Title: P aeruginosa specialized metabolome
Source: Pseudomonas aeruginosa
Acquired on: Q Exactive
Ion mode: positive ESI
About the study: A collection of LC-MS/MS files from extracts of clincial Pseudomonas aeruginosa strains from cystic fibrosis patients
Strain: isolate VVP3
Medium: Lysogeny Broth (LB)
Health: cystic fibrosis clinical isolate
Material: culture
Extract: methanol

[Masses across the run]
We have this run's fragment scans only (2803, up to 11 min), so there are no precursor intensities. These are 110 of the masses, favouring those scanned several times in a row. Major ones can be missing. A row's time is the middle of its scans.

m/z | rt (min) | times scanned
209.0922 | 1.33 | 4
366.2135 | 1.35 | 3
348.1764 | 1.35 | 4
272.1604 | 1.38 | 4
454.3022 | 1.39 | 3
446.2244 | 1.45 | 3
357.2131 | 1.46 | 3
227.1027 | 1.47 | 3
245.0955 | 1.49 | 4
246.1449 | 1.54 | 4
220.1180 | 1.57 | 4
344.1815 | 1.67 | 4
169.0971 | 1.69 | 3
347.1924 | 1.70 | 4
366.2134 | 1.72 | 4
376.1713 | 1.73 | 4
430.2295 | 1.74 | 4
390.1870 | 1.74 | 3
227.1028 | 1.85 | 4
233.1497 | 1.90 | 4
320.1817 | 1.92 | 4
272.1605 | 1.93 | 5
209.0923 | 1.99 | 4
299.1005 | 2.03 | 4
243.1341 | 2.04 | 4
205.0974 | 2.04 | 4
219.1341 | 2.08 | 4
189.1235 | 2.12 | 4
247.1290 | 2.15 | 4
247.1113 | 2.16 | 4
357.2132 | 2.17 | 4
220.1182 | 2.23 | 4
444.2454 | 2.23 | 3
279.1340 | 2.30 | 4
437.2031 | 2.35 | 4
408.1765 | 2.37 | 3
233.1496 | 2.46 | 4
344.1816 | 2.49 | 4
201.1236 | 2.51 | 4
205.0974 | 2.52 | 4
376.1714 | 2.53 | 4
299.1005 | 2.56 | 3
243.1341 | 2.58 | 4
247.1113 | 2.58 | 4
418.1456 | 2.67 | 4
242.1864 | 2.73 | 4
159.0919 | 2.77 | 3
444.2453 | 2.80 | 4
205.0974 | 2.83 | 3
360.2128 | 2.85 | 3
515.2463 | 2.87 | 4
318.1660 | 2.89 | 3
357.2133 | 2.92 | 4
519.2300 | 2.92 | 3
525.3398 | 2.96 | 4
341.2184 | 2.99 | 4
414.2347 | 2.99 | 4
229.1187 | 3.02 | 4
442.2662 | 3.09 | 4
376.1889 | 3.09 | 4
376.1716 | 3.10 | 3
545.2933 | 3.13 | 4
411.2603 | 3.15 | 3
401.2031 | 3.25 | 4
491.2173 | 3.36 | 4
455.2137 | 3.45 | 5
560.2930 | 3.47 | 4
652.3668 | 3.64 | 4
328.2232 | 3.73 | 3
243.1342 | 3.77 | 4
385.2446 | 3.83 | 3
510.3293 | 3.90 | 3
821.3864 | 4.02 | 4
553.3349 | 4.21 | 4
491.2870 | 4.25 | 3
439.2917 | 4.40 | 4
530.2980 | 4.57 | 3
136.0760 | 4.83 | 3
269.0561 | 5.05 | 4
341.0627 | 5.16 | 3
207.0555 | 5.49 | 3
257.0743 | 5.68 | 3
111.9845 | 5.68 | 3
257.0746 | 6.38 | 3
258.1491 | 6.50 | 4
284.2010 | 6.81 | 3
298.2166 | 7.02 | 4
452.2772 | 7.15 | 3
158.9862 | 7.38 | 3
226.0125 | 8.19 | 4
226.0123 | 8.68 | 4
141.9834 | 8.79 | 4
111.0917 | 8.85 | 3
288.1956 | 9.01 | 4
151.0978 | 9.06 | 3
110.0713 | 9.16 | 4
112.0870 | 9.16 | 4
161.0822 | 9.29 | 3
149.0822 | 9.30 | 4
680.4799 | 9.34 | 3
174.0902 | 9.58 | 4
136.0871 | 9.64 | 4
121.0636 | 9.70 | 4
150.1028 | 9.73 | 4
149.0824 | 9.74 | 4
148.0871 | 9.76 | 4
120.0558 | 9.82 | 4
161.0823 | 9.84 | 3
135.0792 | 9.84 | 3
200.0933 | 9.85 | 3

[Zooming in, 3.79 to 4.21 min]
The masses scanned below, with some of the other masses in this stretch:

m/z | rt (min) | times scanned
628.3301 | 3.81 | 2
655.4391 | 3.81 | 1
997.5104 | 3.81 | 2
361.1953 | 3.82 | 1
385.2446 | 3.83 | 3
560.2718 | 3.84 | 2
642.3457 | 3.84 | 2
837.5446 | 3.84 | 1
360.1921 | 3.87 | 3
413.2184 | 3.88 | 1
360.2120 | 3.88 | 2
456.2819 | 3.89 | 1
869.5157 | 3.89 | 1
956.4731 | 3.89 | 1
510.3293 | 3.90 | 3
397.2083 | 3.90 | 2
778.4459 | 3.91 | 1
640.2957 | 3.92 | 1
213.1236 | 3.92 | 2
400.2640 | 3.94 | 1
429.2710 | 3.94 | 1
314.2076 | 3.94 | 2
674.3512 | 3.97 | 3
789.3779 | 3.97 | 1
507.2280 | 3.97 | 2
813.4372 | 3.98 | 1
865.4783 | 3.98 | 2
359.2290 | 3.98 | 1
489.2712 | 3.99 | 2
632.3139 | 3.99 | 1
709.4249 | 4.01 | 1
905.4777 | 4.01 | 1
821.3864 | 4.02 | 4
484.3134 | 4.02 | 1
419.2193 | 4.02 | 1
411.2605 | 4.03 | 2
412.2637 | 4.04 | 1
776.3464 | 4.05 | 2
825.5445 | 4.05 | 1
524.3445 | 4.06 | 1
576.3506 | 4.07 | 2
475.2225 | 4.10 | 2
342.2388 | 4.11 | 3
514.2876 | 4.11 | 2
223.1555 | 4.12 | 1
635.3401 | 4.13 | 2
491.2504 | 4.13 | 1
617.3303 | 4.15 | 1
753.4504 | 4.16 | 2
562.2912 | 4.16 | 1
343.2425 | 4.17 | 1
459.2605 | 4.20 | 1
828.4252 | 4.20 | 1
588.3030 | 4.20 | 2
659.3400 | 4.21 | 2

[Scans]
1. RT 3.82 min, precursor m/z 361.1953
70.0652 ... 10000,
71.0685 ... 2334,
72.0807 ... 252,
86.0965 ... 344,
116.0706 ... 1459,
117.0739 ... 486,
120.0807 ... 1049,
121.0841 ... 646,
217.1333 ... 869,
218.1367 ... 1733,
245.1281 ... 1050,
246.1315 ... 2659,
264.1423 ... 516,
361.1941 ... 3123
Tentatively Pro-Pro-Phe, O=C(O)C(Cc1ccccc1)NC(=O)C1CCCN1C(=O)C1CCCN1 or a related isomer (C19H25N3O4, [M+H]+). (p = 0.67) Class: Polypeptides. The selected precursor is its M+1 isotope peak.

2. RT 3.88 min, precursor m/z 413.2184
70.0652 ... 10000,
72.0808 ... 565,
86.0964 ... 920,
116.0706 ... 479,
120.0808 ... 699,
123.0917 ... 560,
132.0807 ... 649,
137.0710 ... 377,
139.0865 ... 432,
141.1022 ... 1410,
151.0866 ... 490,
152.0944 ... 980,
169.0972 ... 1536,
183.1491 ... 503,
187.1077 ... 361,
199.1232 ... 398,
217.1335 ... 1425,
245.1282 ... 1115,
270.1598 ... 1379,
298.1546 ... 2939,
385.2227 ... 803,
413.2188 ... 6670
Likely formula C22H28N4O4 ([M+H]+, ion C22H29N4O4+). (p = 0.74).
Peak assignments:
- m/z 413.2188 C22H29N4O4+ (precursor)
- m/z 385.2227 C21H29N4O3+
- m/z 298.1546 C17H20N3O2+
- m/z 270.1598 C16H20N3O+
- m/z 245.1282 C14H17N2O2+
- m/z 217.1335 C13H17N2O+
- m/z 183.1491 C10H19N2O+
- m/z 169.0972 C8H13N2O2+
- m/z 151.0866 C8H11N2O+
- m/z 141.1022 C7H13N2O+
- m/z 139.0865 C7H11N2O+
- m/z 132.0807 C9H10N+
- m/z 123.0917 C7H11N2+
- m/z 120.0808 C8H10N+
- m/z 116.0706 C5H10NO2+
- m/z 86.0964 C5H12N+
- m/z 72.0808 C4H10N+
- m/z 70.0652 C4H8N+

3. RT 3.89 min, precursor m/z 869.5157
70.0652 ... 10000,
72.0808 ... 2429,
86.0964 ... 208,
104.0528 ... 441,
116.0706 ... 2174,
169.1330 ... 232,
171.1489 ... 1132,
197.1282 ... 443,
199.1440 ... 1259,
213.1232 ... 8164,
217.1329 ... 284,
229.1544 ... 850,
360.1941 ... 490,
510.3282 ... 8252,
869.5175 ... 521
Small ions: 171.1489 C9H19N2O+, 116.0706 C5H10NO2+, 72.0808 C4H10N+, 70.0652 C4H8N+.

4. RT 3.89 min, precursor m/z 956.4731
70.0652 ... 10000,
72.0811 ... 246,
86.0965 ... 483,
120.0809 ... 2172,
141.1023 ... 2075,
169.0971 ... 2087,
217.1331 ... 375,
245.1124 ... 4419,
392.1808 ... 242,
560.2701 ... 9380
Small ions: 169.0971 C8H13N2O2+, 141.1023 C7H13N2O+, 120.0809 C8H10N+, 70.0652 C4H8N+.

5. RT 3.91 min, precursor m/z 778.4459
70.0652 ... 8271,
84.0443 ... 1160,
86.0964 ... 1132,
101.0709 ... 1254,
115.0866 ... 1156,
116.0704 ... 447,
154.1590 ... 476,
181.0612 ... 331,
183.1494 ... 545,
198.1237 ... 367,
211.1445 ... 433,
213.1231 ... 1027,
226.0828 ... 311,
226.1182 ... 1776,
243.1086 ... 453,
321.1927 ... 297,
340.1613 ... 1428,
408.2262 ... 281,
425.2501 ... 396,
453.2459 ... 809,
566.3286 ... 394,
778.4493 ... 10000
Tentatively CCC(C)C(NC(=O)C(CC(N)=O)NC(=O)C(CCC(N)=O)NC(=O)C1CCCN1C(=O)C(N)CC(C)C)C(=O)N1CCCC1C(=O)N1CCCC1C(=O)O or a related isomer (C36H59N9O10, [M+H]+). (p = 0.52).
Ranked candidates for C36H59N9O10 [M+H]+:
- 0.33 CCC(C)C(NC(=O)C(CC(N)=O)NC(=O)C(CCC(N)=O)NC(=O)C1CCCN1C(=O)C(N)CC(C)C)C(=O)N1CCCC1C(=O)N1CCCC1C(=O)O
- 0.67 other
Peak assignments:
- m/z 778.4493 C36H60N9O10+ (precursor)
- m/z 566.3286 C26H44N7O7+
- m/z 453.2459 C20H33N6O6+
- m/z 340.1613 C14H22N5O5+
- m/z 243.1086 C9H15N4O4+
- m/z 226.1182 C10H16N3O3+
- m/z 213.1231 C10H17N2O3+
- m/z 211.1445 C11H19N2O2+
- m/z 198.1237 C9H16N3O2+
- m/z 183.1494 C10H19N2O+
- m/z 154.1590 C10H20N+
- m/z 116.0704 C5H10NO2+
- m/z 115.0866 C5H11N2O+
- m/z 101.0709 C4H9N2O+
- m/z 86.0964 C5H12N+
- m/z 84.0443 C4H6NO+
- m/z 70.0652 C4H8N+

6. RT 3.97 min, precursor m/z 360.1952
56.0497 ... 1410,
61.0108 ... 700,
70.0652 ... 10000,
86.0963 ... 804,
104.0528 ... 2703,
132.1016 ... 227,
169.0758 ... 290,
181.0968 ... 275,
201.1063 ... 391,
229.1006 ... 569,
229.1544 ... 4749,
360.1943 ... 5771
Likely formula C16H29N3O4S ([M+H]+, ion C16H30N3O4S+). (p = 0.90). Class: Carboxylic acids and derivatives.
Ranked candidates for C16H29N3O4S [M+H]+:
- 0.20 Met-Pro-Leu, CSCCC(N)C(=O)N1CCCC1C(=O)NC(CC(C)C)C(=O)O
- 0.17 Met-Pro-Ile, CCC(C)C(NC(=O)C1CCCN1C(=O)C(N)CCSC)C(=O)O
- 0.63 other
Peak assignments:
- m/z 360.1943 C16H30N3O4S+ (precursor)
- m/z 229.1544 C11H21N2O3+
- m/z 229.1006 C10H17N2O2S+
- m/z 104.0528 C4H10NS+
- m/z 86.0963 C5H12N+
- m/z 70.0652 C4H8N+
- m/z 61.0108 C2H5S+
- m/z 56.0497 C3H6N+

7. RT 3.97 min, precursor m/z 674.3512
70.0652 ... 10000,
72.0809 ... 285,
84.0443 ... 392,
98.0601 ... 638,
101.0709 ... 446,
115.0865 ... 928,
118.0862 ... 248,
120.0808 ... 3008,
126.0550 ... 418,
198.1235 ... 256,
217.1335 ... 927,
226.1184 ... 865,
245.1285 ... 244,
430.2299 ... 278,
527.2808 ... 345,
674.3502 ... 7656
Tentatively CC(C)C(NC(=O)C(CO)NC(=O)C(CCC(N)=O)NC(=O)C1CCCN1C(=O)C1CCCN1C(=O)C(N)Cc1ccccc1)C(=O)O or a related isomer (C32H47N7O9, [M+H]+). (p = 0.70). Class: Polypeptides.
Peak assignments:
- m/z 674.3502 C32H48N7O9+ (precursor)
- m/z 226.1184 C10H16N3O3+
- m/z 217.1335 C13H17N2O+
- m/z 126.0550 C6H8NO2+
- m/z 120.0808 C8H10N+
- m/z 115.0865 C5H11N2O+
- m/z 101.0709 C4H9N2O+
- m/z 98.0601 C5H8NO+
- m/z 70.0652 C4H8N+

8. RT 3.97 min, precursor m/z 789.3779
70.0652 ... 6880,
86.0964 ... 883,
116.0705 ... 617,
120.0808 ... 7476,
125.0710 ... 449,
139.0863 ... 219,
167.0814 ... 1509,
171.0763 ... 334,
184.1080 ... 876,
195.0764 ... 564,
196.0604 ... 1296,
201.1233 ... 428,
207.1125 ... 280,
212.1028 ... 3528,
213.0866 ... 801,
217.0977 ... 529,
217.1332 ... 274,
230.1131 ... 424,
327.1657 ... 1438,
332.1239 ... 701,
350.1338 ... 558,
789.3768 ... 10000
Composition C36H53N8O12+; not identified further. (p = 0.98).
Peak assignments:
- m/z 789.3768 C36H53N8O12+ (precursor)
- m/z 350.1338 C16H20N3O6+
- m/z 332.1239 C16H18N3O5+
- m/z 230.1131 C9H16N3O4+
- m/z 217.0977 C12H13N2O2+
- m/z 213.0866 C9H13N2O4+
- m/z 212.1028 C9H14N3O3+
- m/z 201.1233 C9H17N2O3+
- m/z 196.0604 C9H10NO4+
- m/z 195.0764 C9H11N2O3+
- m/z 184.1080 C8H14N3O2+
- m/z 171.0763 C7H11N2O3+
- m/z 167.0814 C8H11N2O2+
- m/z 125.0710 C6H9N2O+
- m/z 120.0808 C8H10N+
- m/z 116.0705 C5H10NO2+
- m/z 86.0964 C5H12N+
- m/z 70.0652 C4H8N+

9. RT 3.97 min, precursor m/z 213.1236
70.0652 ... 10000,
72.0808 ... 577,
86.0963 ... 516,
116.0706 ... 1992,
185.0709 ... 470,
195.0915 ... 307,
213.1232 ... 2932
Tentatively Pro-Pro, O=C(O)C1CCCN1C(=O)C1CCCN1 or a related isomer (C10H16N2O3, [M+H]+). (p = 0.60).
Peak assignments:
- m/z 213.1232 C10H17N2O3+ (precursor)
- m/z 116.0706 C5H10NO2+
- m/z 86.0963 C5H12N+
- m/z 72.0808 C4H10N+
- m/z 70.0652 C4H8N+

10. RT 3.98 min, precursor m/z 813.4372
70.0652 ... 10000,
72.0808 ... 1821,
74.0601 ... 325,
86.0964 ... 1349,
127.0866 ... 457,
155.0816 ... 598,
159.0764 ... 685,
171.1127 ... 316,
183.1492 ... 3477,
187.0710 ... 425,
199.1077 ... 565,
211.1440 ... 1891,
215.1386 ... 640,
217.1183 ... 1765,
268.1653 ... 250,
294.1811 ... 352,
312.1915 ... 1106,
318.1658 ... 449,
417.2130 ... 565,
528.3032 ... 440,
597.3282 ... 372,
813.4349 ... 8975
Likely formula C36H60N8O13 ([M+H]+, ion C36H61N8O13+). (p = 0.97). Class: Polypeptides.
Peak assignments:
- m/z 813.4349 C36H61N8O13+ (precursor)
- m/z 528.3032 C24H42N5O8+
- m/z 318.1658 C13H24N3O6+
- m/z 312.1915 C15H26N3O4+
- m/z 217.1183 C9H17N2O4+
- m/z 215.1386 C10H19N2O3+
- m/z 211.1440 C11H19N2O2+
- m/z 199.1077 C9H15N2O3+
- m/z 187.0710 C7H11N2O4+
- m/z 183.1492 C10H19N2O+
- m/z 159.0764 C6H11N2O3+
- m/z 155.0816 C7H11N2O2+
- m/z 127.0866 C6H11N2O+
- m/z 86.0964 C5H12N+
- m/z 72.0808 C4H10N+
- m/z 70.0652 C4H8N+

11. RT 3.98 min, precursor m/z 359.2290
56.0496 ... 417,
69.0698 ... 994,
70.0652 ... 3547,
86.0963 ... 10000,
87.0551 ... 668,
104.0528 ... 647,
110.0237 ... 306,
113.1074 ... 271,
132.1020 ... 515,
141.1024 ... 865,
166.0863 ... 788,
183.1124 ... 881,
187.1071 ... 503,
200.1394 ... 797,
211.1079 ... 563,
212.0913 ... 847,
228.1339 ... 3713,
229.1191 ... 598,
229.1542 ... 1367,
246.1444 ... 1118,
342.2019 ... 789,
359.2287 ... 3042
Tentatively Leu-Asn-Ile, CCC(C)C(NC(=O)C(CC(N)=O)NC(=O)C(N)CC(C)C)C(=O)O or a related isomer (C16H30N4O5, [M+H]+). (p = 0.52).
Ranked candidates for C16H30N4O5 [M+H]+:
- 0.17 Leu-Asn-Ile, CCC(C)C(NC(=O)C(CC(N)=O)NC(=O)C(N)CC(C)C)C(=O)O
- 0.12 Ile-Asn-Ile, CCC(C)C(N)C(=O)NC(CC(N)=O)C(=O)NC(C(=O)O)C(C)CC
- 0.07 Ile-Asn-Leu, CCC(C)C(N)C(=O)NC(CC(N)=O)C(=O)NC(CC(C)C)C(=O)O
- 0.06 Leu-Asn-Leu, CC(C)CC(N)C(=O)NC(CC(N)=O)C(=O)NC(CC(C)C)C(=O)O
- 0.58 other
Peak assignments:
- m/z 359.2287 C16H31N4O5+ (precursor)
- m/z 342.2019 C16H28N3O5+
- m/z 246.1444 C10H20N3O4+
- m/z 229.1542 C11H21N2O3+
- m/z 229.1191 C10H17N2O4+
- m/z 228.1339 C10H18N3O3+
- m/z 212.0913 C10H14NO4+
- m/z 211.1079 C10H15N2O3+
- m/z 200.1394 C9H18N3O2+
- m/z 187.1071 C8H15N2O3+
- m/z 183.1124 C9H15N2O2+
- m/z 166.0863 C9H12NO2+
- m/z 141.1024 C7H13N2O+
- m/z 132.1020 C6H14NO2+
- m/z 87.0551 C3H7N2O+
- m/z 86.0963 C5H12N+
- m/z 70.0652 C4H8N+
- m/z 69.0698 C5H9+
- m/z 56.0496 C3H6N+

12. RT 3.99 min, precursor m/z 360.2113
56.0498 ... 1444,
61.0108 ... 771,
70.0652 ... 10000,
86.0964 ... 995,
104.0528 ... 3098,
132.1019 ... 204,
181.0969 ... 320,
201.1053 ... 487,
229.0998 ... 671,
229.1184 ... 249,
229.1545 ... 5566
Small ions: 86.0964 C5H12N+, 70.0652 C4H8N+, 56.0498 C3H6N+.

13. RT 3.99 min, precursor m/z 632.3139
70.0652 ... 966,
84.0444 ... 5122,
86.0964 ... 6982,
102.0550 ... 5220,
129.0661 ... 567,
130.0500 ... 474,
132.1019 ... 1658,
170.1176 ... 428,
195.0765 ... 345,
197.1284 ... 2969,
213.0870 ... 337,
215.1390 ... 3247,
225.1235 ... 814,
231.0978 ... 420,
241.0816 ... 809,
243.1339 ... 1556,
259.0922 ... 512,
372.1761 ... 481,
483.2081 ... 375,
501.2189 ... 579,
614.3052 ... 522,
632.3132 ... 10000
Likely formula C27H45N5O12 ([M+H]+, ion C27H46N5O12+). (p = 0.95).
Peak assignments:
- m/z 632.3132 C27H46N5O12+ (precursor)
- m/z 501.2189 C21H33N4O10+
- m/z 483.2081 C21H31N4O9+
- m/z 372.1761 C16H26N3O7+
- m/z 259.0922 C10H15N2O6+
- m/z 243.1339 C11H19N2O4+
- m/z 241.0816 C10H13N2O5+
- m/z 231.0978 C9H15N2O5+
- m/z 225.1235 C11H17N2O3+
- m/z 215.1390 C10H19N2O3+
- m/z 213.0870 C9H13N2O4+
- m/z 197.1284 C10H17N2O2+
- m/z 195.0765 C9H11N2O3+
- m/z 170.1176 C9H16NO2+
- m/z 132.1019 C6H14NO2+
- m/z 130.0500 C5H8NO3+
- m/z 129.0661 C5H9N2O2+
- m/z 102.0550 C4H8NO2+
- m/z 86.0964 C5H12N+
- m/z 84.0444 C4H6NO+
- m/z 70.0652 C4H8N+

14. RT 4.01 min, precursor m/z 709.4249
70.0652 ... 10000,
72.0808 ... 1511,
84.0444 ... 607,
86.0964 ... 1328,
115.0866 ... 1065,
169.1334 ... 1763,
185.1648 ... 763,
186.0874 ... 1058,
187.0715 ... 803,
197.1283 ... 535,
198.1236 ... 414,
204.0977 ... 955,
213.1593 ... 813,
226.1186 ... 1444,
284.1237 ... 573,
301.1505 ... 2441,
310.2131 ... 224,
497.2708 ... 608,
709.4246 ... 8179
Likely formula C33H56N8O9 ([M+H]+, ion C33H57N8O9+). (p = 0.98).
Peak assignments:
- m/z 709.4246 C33H57N8O9+ (precursor)
- m/z 497.2708 C22H37N6O7+
- m/z 301.1505 C12H21N4O5+
- m/z 284.1237 C12H18N3O5+
- m/z 226.1186 C10H16N3O3+
- m/z 213.1593 C11H21N2O2+
- m/z 204.0977 C7H14N3O4+
- m/z 198.1236 C9H16N3O2+
- m/z 197.1283 C10H17N2O2+
- m/z 187.0715 C7H11N2O4+
- m/z 186.0874 C7H12N3O3+
- m/z 185.1648 C10H21N2O+
- m/z 169.1334 C9H17N2O+
- m/z 115.0866 C5H11N2O+
- m/z 86.0964 C5H12N+
- m/z 84.0444 C4H6NO+
- m/z 72.0808 C4H10N+
- m/z 70.0652 C4H8N+

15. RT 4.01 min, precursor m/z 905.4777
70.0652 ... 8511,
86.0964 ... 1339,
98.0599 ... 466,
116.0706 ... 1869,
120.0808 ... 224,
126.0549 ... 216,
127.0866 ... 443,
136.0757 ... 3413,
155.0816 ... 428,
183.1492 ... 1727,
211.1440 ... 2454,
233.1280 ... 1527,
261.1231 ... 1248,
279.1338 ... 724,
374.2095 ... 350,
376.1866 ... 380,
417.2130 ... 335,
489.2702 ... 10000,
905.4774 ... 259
Ion formula probably C46H65N8O11+. The call may need more than this one scan. (p = 0.73).
Ranked candidates for C46H64N8O11 [M+H]+:
- 0.40 CC(NC(=O)C(NC(=O)C(N)Cc1ccccc1)C(C)C)C(=O)N1CCCC1C(=O)NC(Cc1ccccc1)C(=O)N1CCCC1C(=O)NC(CCC(=O)O)C(=O)NC(C(=O)O)C(C)C
- 0.60 other
Peak assignments:
- m/z 905.4774 C46H65N8O11+ (precursor)
- m/z 279.1338 C14H19N2O4+
- m/z 261.1231 C14H17N2O3+
- m/z 233.1280 C13H17N2O2+
- m/z 211.1440 C11H19N2O2+
- m/z 183.1492 C10H19N2O+
- m/z 155.0816 C7H11N2O2+
- m/z 136.0757 C8H10NO+
- m/z 127.0866 C6H11N2O+
- m/z 116.0706 C5H10NO2+
- m/z 98.0599 C5H8NO+
- m/z 86.0964 C5H12N+
- m/z 70.0652 C4H8N+

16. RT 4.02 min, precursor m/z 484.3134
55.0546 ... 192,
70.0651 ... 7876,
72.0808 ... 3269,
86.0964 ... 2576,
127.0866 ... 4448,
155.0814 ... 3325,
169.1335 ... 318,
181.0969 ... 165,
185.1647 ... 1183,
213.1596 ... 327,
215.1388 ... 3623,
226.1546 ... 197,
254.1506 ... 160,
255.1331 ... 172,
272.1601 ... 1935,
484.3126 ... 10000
Likely formula C23H41N5O6 ([M+H]+, ion C23H42N5O6+). (p = 0.99). Class: Polypeptides.
Ranked candidates for C23H41N5O6 [M+H]+:
- 0.47 CC(C)CC(NC(=O)C(N)C(C)C)C(=O)NCC(=O)N1CCCC1C(=O)NC(C(=O)O)C(C)C
- 0.04 CCC(C)C(NC(=O)C(N)C(C)C)C(=O)NCC(=O)N1CCCC1C(=O)NC(C(=O)O)C(C)C (in silico)
- 0.04 CCC(C)C(N)C(=O)NC(C(=O)NCC(=O)N1CCCC1C(=O)NC(C(=O)O)C(C)C)C(C)C (in silico)
- 0.45 other
Peak assignments:
- m/z 484.3126 C23H42N5O6+ (precursor)
- m/z 272.1601 C12H22N3O4+
- m/z 215.1388 C10H19N2O3+
- m/z 213.1596 C11H21N2O2+
- m/z 185.1647 C10H21N2O+
- m/z 169.1335 C9H17N2O+
- m/z 155.0814 C7H11N2O2+
- m/z 127.0866 C6H11N2O+
- m/z 86.0964 C5H12N+
- m/z 72.0808 C4H10N+
- m/z 70.0651 C4H8N+

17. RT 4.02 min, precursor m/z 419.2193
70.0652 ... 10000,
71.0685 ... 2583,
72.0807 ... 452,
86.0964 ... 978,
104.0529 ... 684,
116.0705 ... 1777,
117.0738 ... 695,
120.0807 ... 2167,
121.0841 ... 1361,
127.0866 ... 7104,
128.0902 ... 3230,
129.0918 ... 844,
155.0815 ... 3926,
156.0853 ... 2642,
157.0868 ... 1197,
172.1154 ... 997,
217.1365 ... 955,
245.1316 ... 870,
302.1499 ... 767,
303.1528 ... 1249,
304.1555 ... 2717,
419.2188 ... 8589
Ion formula probably C23H27N6O2+. (p = 0.54).
Peak assignments:
- m/z 419.2188 C23H27N6O2+ (precursor)
- m/z 304.1555 C18H18N5+
- m/z 245.1316 C19H17+
- m/z 155.0815 C7H11N2O2+
- m/z 127.0866 C6H11N2O+
- m/z 120.0807 C8H10N+
- m/z 116.0705 C5H10NO2+
- m/z 86.0964 C5H12N+
- m/z 72.0807 C4H10N+
- m/z 70.0652 C4H8N+

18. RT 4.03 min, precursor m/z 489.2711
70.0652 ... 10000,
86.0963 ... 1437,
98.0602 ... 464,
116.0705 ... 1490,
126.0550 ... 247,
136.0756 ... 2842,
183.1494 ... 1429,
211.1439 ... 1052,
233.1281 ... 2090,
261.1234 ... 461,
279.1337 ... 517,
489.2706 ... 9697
Tentatively CC(C)CC(N)C(=O)N1CCCC1C(=O)NC(Cc1ccc(O)cc1)C(=O)N1CCCC1C(=O)O or a related isomer (C25H36N4O6, [M+H]+). (p = 0.67).
Peak assignments:
- m/z 489.2706 C25H37N4O6+ (precursor)
- m/z 279.1337 C14H19N2O4+
- m/z 261.1234 C14H17N2O3+
- m/z 233.1281 C13H17N2O2+
- m/z 211.1439 C11H19N2O2+
- m/z 183.1494 C10H19N2O+
- m/z 136.0756 C8H10NO+
- m/z 116.0705 C5H10NO2+
- m/z 98.0602 C5H8NO+
- m/z 86.0963 C5H12N+
- m/z 70.0652 C4H8N+

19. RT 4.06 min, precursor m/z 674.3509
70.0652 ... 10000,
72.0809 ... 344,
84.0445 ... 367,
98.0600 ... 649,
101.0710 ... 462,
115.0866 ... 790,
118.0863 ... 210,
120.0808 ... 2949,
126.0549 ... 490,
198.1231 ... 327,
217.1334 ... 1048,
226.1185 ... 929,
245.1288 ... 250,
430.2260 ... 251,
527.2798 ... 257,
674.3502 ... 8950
Tentatively CC(C)C(NC(=O)C(CO)NC(=O)C(CCC(N)=O)NC(=O)C1CCCN1C(=O)C1CCCN1C(=O)C(N)Cc1ccccc1)C(=O)O or a related isomer (C32H47N7O9, [M+H]+). (p = 0.70).
Peak assignments:
- m/z 674.3502 C32H48N7O9+ (precursor)
- m/z 226.1185 C10H16N3O3+
- m/z 217.1334 C13H17N2O+
- m/z 126.0549 C6H8NO2+
- m/z 120.0808 C8H10N+
- m/z 115.0866 C5H11N2O+
- m/z 101.0710 C4H9N2O+
- m/z 98.0600 C5H8NO+
- m/z 70.0652 C4H8N+

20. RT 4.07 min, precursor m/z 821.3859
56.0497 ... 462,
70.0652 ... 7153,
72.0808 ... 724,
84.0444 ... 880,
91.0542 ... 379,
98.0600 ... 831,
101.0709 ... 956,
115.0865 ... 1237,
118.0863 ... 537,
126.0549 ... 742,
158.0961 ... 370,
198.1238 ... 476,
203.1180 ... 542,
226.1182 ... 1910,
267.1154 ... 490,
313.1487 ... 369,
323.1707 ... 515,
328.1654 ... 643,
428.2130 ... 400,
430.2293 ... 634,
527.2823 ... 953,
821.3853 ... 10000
Ion formula probably C37H57N8O11S+. (p = 0.59).
Peak assignments:
- m/z 821.3853 C37H57N8O11S+ (precursor)
- m/z 226.1182 C10H16N3O3+
- m/z 203.1180 C12H15N2O+
- m/z 198.1238 C9H16N3O2+
- m/z 158.0961 C11H12N+
- m/z 126.0549 C6H8NO2+
- m/z 118.0863 C5H12NO2+
- m/z 115.0865 C5H11N2O+
- m/z 101.0709 C4H9N2O+
- m/z 98.0600 C5H8NO+
- m/z 91.0542 C7H7+
- m/z 84.0444 C4H6NO+
- m/z 72.0808 C4H10N+
- m/z 70.0652 C4H8N+
- m/z 56.0497 C3H6N+

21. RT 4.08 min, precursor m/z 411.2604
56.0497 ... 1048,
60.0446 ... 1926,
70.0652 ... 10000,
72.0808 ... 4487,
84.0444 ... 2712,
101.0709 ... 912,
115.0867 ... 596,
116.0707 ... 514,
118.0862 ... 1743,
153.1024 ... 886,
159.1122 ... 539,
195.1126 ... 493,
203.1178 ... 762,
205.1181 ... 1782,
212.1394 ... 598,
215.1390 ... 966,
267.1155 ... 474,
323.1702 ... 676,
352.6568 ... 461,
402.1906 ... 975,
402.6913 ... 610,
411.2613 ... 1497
Likely formula C20H34N4O5 ([M+H]+, ion C20H35N4O5+). (p = 0.84).
Peak assignments:
- m/z 411.2613 C20H35N4O5+ (precursor)
- m/z 323.1702 C15H23N4O4+
- m/z 215.1390 C10H19N2O3+
- m/z 212.1394 C10H18N3O2+
- m/z 205.1181 C8H17N2O4+
- m/z 203.1178 C12H15N2O+
- m/z 195.1126 C10H15N2O2+
- m/z 159.1122 C7H15N2O2+
- m/z 153.1024 C8H13N2O+
- m/z 118.0862 C5H12NO2+
- m/z 116.0707 C5H10NO2+
- m/z 115.0867 C5H11N2O+
- m/z 101.0709 C4H9N2O+
- m/z 84.0444 C4H6NO+
- m/z 72.0808 C4H10N+
- m/z 70.0652 C4H8N+
- m/z 60.0446 C2H6NO+
- m/z 56.0497 C3H6N+

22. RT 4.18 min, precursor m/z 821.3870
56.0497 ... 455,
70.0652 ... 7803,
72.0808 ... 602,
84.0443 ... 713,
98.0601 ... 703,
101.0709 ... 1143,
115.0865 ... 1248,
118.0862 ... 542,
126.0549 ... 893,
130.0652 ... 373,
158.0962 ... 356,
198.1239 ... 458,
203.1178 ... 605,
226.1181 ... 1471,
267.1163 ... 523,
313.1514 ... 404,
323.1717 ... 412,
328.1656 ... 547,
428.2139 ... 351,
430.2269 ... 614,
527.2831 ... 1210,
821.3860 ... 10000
Ion formula probably C37H57N8O11S+. (p = 0.59).
Peak assignments:
- m/z 821.3860 C37H57N8O11S+ (precursor)
- m/z 226.1181 C10H16N3O3+
- m/z 203.1178 C12H15N2O+
- m/z 198.1239 C9H16N3O2+
- m/z 158.0962 C11H12N+
- m/z 130.0652 C9H8N+
- m/z 126.0549 C6H8NO2+
- m/z 118.0862 C5H12NO2+
- m/z 115.0865 C5H11N2O+
- m/z 101.0709 C4H9N2O+
- m/z 98.0601 C5H8NO+
- m/z 84.0443 C4H6NO+
- m/z 72.0808 C4H10N+
- m/z 70.0652 C4H8N+
- m/z 56.0497 C3H6N+

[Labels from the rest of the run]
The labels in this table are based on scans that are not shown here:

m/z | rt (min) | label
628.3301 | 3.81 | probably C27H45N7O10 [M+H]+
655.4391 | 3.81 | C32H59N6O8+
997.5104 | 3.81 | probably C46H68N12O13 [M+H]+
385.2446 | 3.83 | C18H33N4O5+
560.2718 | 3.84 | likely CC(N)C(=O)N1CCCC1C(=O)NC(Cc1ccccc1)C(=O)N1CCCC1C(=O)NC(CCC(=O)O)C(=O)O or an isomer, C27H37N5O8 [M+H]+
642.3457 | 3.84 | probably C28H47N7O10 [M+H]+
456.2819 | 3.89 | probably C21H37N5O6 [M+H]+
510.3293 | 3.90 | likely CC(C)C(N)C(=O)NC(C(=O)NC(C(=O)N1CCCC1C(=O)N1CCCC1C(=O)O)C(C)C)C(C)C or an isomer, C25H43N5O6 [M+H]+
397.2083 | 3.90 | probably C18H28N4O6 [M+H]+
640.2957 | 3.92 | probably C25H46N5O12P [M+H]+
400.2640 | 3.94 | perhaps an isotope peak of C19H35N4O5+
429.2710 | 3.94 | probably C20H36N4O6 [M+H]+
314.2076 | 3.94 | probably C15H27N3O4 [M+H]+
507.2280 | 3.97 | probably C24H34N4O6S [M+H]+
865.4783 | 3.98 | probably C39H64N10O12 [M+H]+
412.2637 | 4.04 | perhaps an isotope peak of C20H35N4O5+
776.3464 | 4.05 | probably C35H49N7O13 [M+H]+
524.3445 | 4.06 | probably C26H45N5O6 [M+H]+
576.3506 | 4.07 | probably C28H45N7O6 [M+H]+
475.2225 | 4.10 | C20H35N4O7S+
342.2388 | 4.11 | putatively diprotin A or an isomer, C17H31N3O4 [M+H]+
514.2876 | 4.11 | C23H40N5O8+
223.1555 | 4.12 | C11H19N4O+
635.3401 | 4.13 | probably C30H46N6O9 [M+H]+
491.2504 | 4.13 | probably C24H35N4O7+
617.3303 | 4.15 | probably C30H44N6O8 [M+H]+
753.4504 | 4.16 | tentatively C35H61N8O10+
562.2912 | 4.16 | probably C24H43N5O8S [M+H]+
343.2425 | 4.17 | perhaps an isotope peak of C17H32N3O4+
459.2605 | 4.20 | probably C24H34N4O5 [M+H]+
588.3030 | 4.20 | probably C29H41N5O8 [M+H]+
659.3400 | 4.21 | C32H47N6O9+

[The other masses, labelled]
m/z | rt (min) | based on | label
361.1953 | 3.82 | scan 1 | perhaps an isotope peak of C19H26N3O4+
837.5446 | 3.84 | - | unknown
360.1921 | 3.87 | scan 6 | probably C16H29N3O4S [M+H]+
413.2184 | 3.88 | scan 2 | probably C22H28N4O4 [M+H]+
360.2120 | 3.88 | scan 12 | unknown
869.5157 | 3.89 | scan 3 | unknown
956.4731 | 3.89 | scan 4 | unknown
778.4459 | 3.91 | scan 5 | tentatively CCC(C)C(NC(=O)C(CC(N)=O)NC(=O)C(CCC(N)=O)NC(=O)C1CCCN1C(=O)C(N)CC(C)C)C(=O)N1CCCC1C(=O)N1CCCC1C(=O)O or an isomer, C36H59N9O10 [M+H]+
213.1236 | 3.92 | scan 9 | tentatively Pro-Pro or an isomer, C10H16N2O3 [M+H]+
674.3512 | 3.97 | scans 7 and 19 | tentatively CC(C)C(NC(=O)C(CO)NC(=O)C(CCC(N)=O)NC(=O)C1CCCN1C(=O)C1CCCN1C(=O)C(N)Cc1ccccc1)C(=O)O or an isomer, C32H47N7O9 [M+H]+
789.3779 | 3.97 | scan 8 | C36H53N8O12+
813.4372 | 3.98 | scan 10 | probably C36H60N8O13 [M+H]+
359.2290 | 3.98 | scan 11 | tentatively Leu-Asn-Ile or an isomer, C16H30N4O5 [M+H]+
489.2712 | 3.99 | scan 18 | tentatively CC(C)CC(N)C(=O)N1CCCC1C(=O)NC(Cc1ccc(O)cc1)C(=O)N1CCCC1C(=O)O or an isomer, C25H36N4O6 [M+H]+
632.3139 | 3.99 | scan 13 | probably C27H45N5O12 [M+H]+
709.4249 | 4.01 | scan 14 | probably C33H56N8O9 [M+H]+
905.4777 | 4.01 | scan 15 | tentatively C46H65N8O11+
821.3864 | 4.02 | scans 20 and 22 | tentatively C37H57N8O11S+
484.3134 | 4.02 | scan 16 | probably C23H41N5O6 [M+H]+
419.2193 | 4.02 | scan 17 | tentatively C23H27N6O2+
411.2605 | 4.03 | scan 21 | probably C20H34N4O5 [M+H]+
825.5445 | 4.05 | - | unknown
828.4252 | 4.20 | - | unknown